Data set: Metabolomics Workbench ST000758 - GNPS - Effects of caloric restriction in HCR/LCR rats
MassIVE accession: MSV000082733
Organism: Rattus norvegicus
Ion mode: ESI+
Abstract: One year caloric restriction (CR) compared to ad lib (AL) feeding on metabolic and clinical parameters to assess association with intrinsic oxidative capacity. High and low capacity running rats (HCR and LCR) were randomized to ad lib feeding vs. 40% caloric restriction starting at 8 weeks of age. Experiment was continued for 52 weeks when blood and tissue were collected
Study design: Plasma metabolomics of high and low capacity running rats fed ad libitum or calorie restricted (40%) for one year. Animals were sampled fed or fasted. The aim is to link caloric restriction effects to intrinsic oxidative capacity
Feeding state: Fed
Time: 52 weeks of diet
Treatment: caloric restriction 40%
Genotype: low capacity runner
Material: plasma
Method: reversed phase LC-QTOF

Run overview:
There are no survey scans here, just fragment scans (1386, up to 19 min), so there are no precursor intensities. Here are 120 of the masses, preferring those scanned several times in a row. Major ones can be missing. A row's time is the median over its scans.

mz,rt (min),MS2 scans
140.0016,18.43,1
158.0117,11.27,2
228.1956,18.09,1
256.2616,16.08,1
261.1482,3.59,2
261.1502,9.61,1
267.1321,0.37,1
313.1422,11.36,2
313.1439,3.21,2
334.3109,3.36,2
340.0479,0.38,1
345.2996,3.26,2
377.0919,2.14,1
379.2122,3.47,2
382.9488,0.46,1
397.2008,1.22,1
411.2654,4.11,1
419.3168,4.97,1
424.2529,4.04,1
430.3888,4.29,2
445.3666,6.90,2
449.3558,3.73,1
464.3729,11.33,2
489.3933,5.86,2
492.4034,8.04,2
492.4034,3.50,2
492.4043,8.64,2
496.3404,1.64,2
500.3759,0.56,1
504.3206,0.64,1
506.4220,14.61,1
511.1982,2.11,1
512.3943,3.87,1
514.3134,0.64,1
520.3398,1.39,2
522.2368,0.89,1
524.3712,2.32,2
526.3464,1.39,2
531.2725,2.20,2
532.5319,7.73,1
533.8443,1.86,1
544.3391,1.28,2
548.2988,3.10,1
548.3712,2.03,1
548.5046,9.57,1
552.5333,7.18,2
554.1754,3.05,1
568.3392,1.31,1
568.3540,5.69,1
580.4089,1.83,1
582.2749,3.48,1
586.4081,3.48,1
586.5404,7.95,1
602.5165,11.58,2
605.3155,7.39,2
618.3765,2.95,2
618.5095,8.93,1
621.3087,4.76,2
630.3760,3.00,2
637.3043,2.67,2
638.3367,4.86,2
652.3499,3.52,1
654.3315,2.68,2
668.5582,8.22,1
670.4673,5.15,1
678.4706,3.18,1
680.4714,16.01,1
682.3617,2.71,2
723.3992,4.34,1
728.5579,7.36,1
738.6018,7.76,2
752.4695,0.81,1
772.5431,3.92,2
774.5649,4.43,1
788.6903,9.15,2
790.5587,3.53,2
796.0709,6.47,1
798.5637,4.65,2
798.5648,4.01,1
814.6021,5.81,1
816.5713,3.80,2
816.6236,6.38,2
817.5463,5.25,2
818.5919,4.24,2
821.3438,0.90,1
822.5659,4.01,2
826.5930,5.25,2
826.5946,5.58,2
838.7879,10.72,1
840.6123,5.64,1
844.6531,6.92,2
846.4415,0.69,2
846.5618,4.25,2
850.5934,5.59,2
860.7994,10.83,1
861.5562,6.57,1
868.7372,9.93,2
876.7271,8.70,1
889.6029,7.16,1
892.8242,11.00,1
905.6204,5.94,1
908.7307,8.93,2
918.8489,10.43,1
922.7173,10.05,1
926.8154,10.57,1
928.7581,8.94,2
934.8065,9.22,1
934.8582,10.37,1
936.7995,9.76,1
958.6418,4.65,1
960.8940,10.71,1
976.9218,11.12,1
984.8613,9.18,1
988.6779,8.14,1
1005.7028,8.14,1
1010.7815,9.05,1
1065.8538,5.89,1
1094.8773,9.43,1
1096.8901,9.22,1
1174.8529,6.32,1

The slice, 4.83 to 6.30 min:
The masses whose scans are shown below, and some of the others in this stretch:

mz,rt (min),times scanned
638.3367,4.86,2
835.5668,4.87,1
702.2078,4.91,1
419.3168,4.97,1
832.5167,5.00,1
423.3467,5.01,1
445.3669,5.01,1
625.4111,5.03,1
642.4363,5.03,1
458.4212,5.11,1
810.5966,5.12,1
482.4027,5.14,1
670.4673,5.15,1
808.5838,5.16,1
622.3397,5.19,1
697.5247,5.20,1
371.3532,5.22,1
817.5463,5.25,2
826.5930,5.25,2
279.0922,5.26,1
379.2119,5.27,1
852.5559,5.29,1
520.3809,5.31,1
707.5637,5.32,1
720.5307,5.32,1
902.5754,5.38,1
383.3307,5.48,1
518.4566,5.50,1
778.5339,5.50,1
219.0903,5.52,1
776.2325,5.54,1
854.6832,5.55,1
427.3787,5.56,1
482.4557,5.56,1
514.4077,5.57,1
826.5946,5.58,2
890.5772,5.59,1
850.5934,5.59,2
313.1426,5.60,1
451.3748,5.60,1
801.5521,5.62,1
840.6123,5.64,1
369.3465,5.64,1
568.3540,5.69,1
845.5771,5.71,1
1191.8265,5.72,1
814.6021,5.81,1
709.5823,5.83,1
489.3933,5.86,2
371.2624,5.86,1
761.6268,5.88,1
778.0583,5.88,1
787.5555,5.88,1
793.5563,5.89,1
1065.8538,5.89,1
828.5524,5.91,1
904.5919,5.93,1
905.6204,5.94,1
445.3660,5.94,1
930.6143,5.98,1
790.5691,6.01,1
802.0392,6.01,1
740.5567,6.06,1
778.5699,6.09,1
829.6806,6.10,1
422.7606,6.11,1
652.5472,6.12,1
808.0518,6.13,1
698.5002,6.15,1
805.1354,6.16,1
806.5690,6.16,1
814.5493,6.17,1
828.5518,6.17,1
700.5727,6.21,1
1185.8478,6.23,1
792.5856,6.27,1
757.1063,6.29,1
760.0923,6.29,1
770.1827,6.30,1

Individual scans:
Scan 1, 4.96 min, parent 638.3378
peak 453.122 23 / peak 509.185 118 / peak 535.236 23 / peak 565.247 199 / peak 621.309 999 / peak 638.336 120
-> Ion formula probably C33H54NO7P2+.
Peak assignments: m/z 509.185 C25H35O7P2+ (loss of C8H19N); m/z 565.247 C29H43O7P2+ (loss of C4H11N); m/z 621.309 C33H51O7P2+ (loss of NH3); m/z 638.336 precursor
Chance of each structure for C33H50O7P2 [M+NH4]+: CC(C)(C)c1ccc(OP2OCC3(CO2)COP(=O)(Oc2ccc(C(C)(C)C)cc2C(C)(C)C)OC3)c(C(C)(C)C)c1 38%; none of these 62%

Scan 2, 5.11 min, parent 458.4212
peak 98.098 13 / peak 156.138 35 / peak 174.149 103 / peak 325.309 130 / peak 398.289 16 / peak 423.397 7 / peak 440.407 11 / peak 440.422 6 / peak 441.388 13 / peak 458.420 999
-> Ion formula probably C27H56NO4+. A better scan would help confirm this.

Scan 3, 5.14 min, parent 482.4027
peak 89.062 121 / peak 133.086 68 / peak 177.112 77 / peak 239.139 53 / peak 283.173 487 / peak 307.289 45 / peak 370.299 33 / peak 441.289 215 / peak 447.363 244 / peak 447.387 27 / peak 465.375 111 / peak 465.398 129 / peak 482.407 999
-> Ion formula probably C25H56NO7+. A better scan would help confirm this.

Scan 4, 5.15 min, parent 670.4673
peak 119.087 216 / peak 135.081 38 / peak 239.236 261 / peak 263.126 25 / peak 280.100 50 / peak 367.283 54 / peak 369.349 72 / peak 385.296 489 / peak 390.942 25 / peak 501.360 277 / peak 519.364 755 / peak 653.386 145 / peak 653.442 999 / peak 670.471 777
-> Ion formula probably C40H64NO7+.
Peak assignments: m/z 119.087 C9H11+; m/z 239.236 C16H31O+; m/z 385.296 C22H41O5+; m/z 501.360 C31H49O5+ (loss of C9H15NO2); m/z 653.442 C40H61O7+ (loss of NH3); m/z 670.471 precursor

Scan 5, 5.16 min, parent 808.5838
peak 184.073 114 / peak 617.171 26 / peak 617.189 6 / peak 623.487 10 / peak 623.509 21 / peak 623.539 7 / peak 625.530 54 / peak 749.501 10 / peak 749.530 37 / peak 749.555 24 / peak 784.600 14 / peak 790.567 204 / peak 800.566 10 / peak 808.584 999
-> [M+H]+ of PC 38:5, C46H82NO8P (rule-based lipid annotation).
Peak assignments: m/z 184.073 C5H15NO4P+; m/z 808.584 precursor

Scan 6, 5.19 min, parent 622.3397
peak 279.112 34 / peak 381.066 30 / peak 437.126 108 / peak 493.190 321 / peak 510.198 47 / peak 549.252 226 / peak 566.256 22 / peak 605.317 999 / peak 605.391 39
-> [M+NH4]+ of C33H50O6P2, probably Bis (2,4-di-tert-butylphenyl) pentaerythritol diphosphite, CC(C)(C)c1ccc(OP2OCC3(CO2)COP(Oc2ccc(C(C)(C)C)cc2C(C)(C)C)OC3)c(C(C)(C)C)c1.
Peak assignments: m/z 493.190 C25H35O6P2+ (loss of C8H19N); m/z 549.252 C29H43O6P2+ (loss of C4H11N); m/z 605.317 C33H51O6P2+ (loss of NH3)
Chance of each structure for C33H50O6P2 [M+NH4]+: Bis (2,4-di-tert-butylphenyl) pentaerythritol diphosphite, CC(C)(C)c1ccc(OP2OCC3(CO2)COP(Oc2ccc(C(C)(C)C)cc2C(C)(C)C)OC3)c(C(C)(C)C)c1 71%; none of these 29%

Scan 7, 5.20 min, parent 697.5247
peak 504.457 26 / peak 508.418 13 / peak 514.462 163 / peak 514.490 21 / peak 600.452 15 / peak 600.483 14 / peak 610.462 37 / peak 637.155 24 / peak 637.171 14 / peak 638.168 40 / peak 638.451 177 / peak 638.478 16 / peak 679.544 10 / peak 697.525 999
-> Probably SM 32:1;O2, C37H75N2O6P, as [M+Na]+.
Peak assignments: m/z 508.418 C34H54NO2+; m/z 638.451 C34H66NNaO6P+ (loss of C3H9N); m/z 697.525 precursor

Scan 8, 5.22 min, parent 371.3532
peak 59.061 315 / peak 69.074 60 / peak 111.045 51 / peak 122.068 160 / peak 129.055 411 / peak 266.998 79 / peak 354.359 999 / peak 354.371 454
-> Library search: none. No confident formula. By mass alone: 111.045 C6H7O2+, 59.061 C2H7N2+.

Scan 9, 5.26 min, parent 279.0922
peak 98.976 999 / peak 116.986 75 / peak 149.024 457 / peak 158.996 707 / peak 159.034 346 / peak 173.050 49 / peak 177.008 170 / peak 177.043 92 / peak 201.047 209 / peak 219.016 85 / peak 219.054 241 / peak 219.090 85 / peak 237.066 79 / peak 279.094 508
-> Ion formula C18H16OP+; adduct and structure open. Much of the strong signal is not assigned to this ion.

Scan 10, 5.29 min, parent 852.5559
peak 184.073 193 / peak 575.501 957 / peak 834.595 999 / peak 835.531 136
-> [M+NH4]+ of PI 34:2, C43H79O13P (rule-based lipid annotation).
Peak assignments: m/z 575.501 C37H67O4+; m/z 835.531 C43H80O13P+ (loss of NH3)

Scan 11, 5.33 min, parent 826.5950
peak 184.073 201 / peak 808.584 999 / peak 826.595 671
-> Likely formula C46H84NO9P ([M+H]+, ion C46H85NO9P+). Class: Glycerophospholipids.
Peak assignments: m/z 184.073 C5H15NO4P+; m/z 808.584 C46H83NO8P+ (loss of H2O); m/z 826.595 precursor

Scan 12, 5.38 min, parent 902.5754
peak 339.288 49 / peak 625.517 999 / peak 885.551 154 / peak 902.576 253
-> Likely formula C47H81O13P ([M+NH4]+, ion C47H85NO13P+). Class: Glycerophospholipids.
Peak assignments: m/z 339.288 C21H39O3+; m/z 885.551 C47H82O13P+ (loss of NH3); m/z 902.576 precursor

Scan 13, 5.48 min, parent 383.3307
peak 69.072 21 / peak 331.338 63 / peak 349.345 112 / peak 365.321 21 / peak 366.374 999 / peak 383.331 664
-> Ion formula probably C27H43O+. The call may need more than this one scan. Much of the strong signal is not assigned to this ion.

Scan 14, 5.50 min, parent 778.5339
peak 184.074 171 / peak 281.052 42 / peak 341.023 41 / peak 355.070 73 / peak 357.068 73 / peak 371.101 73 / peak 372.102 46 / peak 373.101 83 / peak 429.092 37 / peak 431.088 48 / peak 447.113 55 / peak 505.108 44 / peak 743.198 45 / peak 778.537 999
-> Lipid: PC 36:6 (C44H76NO8P, [M+H]+).
Peak assignments: m/z 184.074 C5H15NO4P+; m/z 778.537 precursor

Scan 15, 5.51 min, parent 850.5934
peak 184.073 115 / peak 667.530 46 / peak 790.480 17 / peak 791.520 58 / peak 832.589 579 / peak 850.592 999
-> Probably PC 40:6;O, C48H84NO9P, as [M+H]+.
Peak assignments: m/z 184.073 C5H15NO4P+; m/z 791.520 C45H76O9P+ (loss of C3H9N); m/z 832.589 C48H83NO8P+ (loss of H2O); m/z 850.592 precursor

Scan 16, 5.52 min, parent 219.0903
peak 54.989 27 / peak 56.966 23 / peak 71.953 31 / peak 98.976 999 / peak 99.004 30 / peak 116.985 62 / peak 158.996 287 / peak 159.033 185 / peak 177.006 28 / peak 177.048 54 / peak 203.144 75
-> Reads as metal adduct ion.

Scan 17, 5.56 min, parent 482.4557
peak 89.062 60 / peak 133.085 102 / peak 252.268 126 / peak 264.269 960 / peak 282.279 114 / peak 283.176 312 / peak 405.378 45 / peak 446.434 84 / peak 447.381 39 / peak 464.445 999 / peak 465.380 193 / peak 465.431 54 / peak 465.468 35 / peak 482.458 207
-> ceramide; Cer 18:1;O2/12:0; C30H59NO3; [M+H]+. Double-bond positions are not determined.
Peak assignments: m/z 252.268 C17H34N+; m/z 264.269 C18H34N+; m/z 282.279 C18H36NO+; m/z 446.434 C30H56NO+ (loss of 2 H2O); m/z 464.445 C30H58NO2+ (loss of H2O); m/z 465.431 C30H57O3+ (loss of NH3); m/z 482.458 precursor

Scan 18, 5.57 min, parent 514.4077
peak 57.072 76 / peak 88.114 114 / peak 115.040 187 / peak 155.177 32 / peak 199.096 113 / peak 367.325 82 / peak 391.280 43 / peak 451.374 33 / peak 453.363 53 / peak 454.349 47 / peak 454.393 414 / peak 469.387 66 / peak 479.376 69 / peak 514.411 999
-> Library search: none. Ranked ion formulas (unconfirmed): C29H56NO6+ 0.31. Mass differences fit CH3NO to 469.387. By mass alone: 115.040 C5H7O3+.

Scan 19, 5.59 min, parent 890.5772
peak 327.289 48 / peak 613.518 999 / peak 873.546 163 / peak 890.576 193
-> Likely formula C46H81O13P ([M+NH4]+, ion C46H85NO13P+). Class: Glycerophospholipids.
Peak assignments: m/z 327.289 C20H39O3+; m/z 613.518 C40H69O4+; m/z 873.546 C46H82O13P+ (loss of NH3); m/z 890.576 precursor

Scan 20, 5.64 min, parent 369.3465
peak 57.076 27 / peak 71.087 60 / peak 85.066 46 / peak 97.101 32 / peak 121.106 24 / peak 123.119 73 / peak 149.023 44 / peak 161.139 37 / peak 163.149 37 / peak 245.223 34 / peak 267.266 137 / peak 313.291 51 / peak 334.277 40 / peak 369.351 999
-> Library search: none. No confident formula. By mass alone: 163.149 C12H19+, 97.101 C7H13+, 71.087 C5H11+.

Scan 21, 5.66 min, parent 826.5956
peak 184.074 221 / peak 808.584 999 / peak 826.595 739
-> Likely formula C46H84NO9P ([M+H]+, ion C46H85NO9P+). Class: Glycerophospholipids.
Peak assignments: m/z 184.074 C5H15NO4P+; m/z 808.584 C46H83NO8P+ (loss of H2O); m/z 826.595 precursor

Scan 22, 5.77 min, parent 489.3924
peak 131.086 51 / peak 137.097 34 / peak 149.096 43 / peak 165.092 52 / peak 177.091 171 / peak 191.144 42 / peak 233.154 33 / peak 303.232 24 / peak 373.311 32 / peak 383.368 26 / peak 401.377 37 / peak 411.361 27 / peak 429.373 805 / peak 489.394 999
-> Ion formula C31H53O4+; adduct and structure open.
Peak assignments: m/z 131.086 C10H11+; m/z 137.097 C9H13O+; m/z 149.096 C10H13O+; m/z 165.092 C10H13O2+; m/z 177.091 C11H13O2+; m/z 191.144 C13H19O+; m/z 233.154 C15H21O2+; m/z 373.311 C25H41O2+ (loss of C6H12O2); m/z 401.377 C28H49O+ (loss of C3H4O3); m/z 429.373 C29H49O2+ (loss of C2H4O2); m/z 489.394 precursor

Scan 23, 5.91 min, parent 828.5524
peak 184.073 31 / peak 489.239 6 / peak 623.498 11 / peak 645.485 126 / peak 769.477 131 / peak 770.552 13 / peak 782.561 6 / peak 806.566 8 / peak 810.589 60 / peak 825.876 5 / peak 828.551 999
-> Likely formula C46H80NO8P ([M+Na]+, ion C46H80NNaO8P+). Class: Glycerophospholipids.
Peak assignments: m/z 769.477 C43H71NaO8P+ (loss of C3H9N); m/z 828.551 precursor

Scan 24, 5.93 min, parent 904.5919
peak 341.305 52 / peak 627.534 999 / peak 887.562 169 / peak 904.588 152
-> Likely formula C47H83O13P ([M+NH4]+, ion C47H87NO13P+). Class: Glycerophospholipids.
Peak assignments: m/z 341.305 C21H41O3+; m/z 627.534 C41H71O4+; m/z 887.562 C47H84O13P+ (loss of NH3); m/z 904.588 precursor

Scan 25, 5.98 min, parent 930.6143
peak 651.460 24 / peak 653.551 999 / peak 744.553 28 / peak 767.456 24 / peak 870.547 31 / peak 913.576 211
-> Ion formula probably C47H89NNaO15+. Another ion of the same compound would help confirm this.
Peak assignments: m/z 653.551 C41H74NaO4+

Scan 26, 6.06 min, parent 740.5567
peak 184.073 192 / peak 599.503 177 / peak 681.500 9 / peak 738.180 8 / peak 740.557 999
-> Ion formula C42H79NO7P+; adduct and structure open.
Peak assignments: m/z 184.073 C5H15NO4P+; m/z 599.503 C39H67O4+; m/z 740.557 precursor

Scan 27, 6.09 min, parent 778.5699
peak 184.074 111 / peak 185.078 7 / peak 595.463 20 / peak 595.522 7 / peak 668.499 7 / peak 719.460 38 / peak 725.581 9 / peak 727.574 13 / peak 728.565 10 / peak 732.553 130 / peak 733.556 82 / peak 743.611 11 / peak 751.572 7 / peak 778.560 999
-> The ion is best explained as C45H81NO7P+.
Peak assignments: m/z 184.074 C5H15NO4P+; m/z 668.499 C38H71NO6P+ (loss of C7H10O); m/z 728.565 C41H79NO7P+ (loss of C4H2); m/z 733.556 C44H78O6P+ (loss of CH3NO)

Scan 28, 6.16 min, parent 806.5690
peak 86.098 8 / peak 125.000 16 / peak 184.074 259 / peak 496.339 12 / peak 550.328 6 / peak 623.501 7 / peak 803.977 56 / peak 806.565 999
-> PC 38:6, C46H80NO8P, [M+H]+; phosphatidylcholine by its class-specific fragments.
Peak assignments: m/z 125.000 C2H6O4P+; m/z 184.074 C5H15NO4P+; m/z 496.339 C24H51NO7P+; m/z 806.565 precursor

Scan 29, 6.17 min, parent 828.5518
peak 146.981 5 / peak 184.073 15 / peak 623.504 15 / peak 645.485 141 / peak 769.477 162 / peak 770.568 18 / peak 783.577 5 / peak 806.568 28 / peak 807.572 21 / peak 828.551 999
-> Comes out with scan 28, and together they fit one molecule, C46H80NO8P, as [M+H]+ there and [M+Na]+ here. That would make the ion C46H80NNaO8P+.
Peak assignments: m/z 769.477 C43H71NaO8P+ (loss of C3H9N); m/z 828.551 precursor

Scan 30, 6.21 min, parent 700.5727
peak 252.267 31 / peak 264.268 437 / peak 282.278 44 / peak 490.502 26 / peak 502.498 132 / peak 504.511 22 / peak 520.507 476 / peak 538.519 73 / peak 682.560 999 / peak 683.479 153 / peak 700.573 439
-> Lipid: HexCer 18:1;O2/16:0 (C40H77NO8, [M+H]+). Double-bond positions are not determined.
Peak assignments: m/z 264.268 C18H34N+; m/z 282.278 C18H36NO+; m/z 502.498 C34H64NO+ (loss of C6H14O7); m/z 520.507 C34H66NO2+ (loss of C6H12O6); m/z 538.519 C34H68NO3+ (loss of C6H10O5); m/z 682.560 C40H76NO7+ (loss of H2O); m/z 700.573 precursor

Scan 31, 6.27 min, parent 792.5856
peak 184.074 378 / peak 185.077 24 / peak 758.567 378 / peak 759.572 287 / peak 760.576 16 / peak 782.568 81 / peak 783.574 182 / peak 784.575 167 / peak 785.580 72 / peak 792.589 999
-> Level 3: PC O-38:6 | C46H82NO7P | [M+H]+.
Peak assignments: m/z 184.074 C5H15NO4P+; m/z 758.567 C46H79O6P+•; m/z 792.589 precursor

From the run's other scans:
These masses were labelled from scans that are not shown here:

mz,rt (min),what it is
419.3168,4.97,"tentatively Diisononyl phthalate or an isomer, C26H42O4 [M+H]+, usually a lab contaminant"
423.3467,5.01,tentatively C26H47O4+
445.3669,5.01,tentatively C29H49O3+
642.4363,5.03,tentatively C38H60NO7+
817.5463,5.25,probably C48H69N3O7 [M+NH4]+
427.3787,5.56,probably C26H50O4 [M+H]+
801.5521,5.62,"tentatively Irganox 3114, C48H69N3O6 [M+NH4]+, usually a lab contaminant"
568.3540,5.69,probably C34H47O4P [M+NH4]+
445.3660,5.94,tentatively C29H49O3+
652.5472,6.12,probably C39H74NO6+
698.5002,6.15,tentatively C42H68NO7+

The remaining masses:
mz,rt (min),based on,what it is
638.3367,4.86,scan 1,tentatively C33H54NO7P2+
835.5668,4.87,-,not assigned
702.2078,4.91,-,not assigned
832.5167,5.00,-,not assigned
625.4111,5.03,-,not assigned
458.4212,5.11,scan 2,tentatively C27H56NO4+
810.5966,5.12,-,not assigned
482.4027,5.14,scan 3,tentatively C25H56NO7+
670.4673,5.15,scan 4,tentatively C40H64NO7+
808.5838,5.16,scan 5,"PC 38:5, C46H82NO8P [M+H]+"
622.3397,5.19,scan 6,"likely Bis (2,4-di-tert-butylphenyl) pentaerythritol diphosphite, C33H50O6P2 [M+NH4]+, usually a lab contaminant"
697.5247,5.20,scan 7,"likely SM 32:1;O2, C37H75N2O6P [M+Na]+"
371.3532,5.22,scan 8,not assigned
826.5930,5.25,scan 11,probably C46H84NO9P [M+H]+
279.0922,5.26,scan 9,probably C18H16OP+ (the spectrum may be mixed)
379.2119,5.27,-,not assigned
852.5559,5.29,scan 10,"PI 34:2, C43H79O13P [M+NH4]+"
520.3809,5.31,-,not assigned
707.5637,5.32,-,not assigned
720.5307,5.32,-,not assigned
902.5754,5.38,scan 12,probably C47H81O13P [M+NH4]+
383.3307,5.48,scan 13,tentatively C27H43O+ (the spectrum may be mixed)
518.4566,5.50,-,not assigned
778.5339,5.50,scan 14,"PC 36:6, C44H76NO8P [M+H]+"
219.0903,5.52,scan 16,probably a metal adduct ion
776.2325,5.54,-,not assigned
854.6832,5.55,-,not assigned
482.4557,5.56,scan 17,"Cer 18:1;O2/12:0, C30H59NO3 [M+H]+"
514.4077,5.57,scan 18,not assigned
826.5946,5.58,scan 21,probably C46H84NO9P [M+H]+
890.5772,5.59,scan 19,probably C46H81O13P [M+NH4]+
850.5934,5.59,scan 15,"likely PC 40:6;O, C48H84NO9P [M+H]+"
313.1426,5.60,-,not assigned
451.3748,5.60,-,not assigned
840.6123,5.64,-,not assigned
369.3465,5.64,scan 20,not assigned
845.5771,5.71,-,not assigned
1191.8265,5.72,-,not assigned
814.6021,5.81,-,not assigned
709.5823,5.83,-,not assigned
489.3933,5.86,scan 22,C31H53O4+
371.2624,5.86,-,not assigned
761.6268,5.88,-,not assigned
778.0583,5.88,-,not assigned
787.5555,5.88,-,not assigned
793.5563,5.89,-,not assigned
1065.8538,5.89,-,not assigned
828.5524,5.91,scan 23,probably C46H80NO8P [M+Na]+
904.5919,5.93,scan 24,probably C47H83O13P [M+NH4]+
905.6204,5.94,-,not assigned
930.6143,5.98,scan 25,tentatively C47H89NNaO15+
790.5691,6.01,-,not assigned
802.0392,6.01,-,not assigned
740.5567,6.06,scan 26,C42H79NO7P+
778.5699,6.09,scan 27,C45H81NO7P+
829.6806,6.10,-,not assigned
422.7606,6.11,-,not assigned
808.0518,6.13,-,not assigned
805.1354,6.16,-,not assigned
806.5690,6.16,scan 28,"PC 38:6, C46H80NO8P [M+H]+"
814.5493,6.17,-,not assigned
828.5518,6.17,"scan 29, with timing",probably [M+Na]+ of the molecule that gives 806.5690 (PC 38:6)
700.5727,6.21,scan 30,"HexCer 18:1;O2/16:0, C40H77NO8 [M+H]+"
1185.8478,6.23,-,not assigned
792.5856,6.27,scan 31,"PC O-38:6, C46H82NO7P [M+H]+"
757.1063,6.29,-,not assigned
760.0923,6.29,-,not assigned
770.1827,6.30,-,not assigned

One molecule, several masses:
- At 6.16 min, 2 masses probably come from one molecule, PC 38:6 (C46H80NO8P): 806.5690 [M+H]+ and 828.5518 [M+Na]+.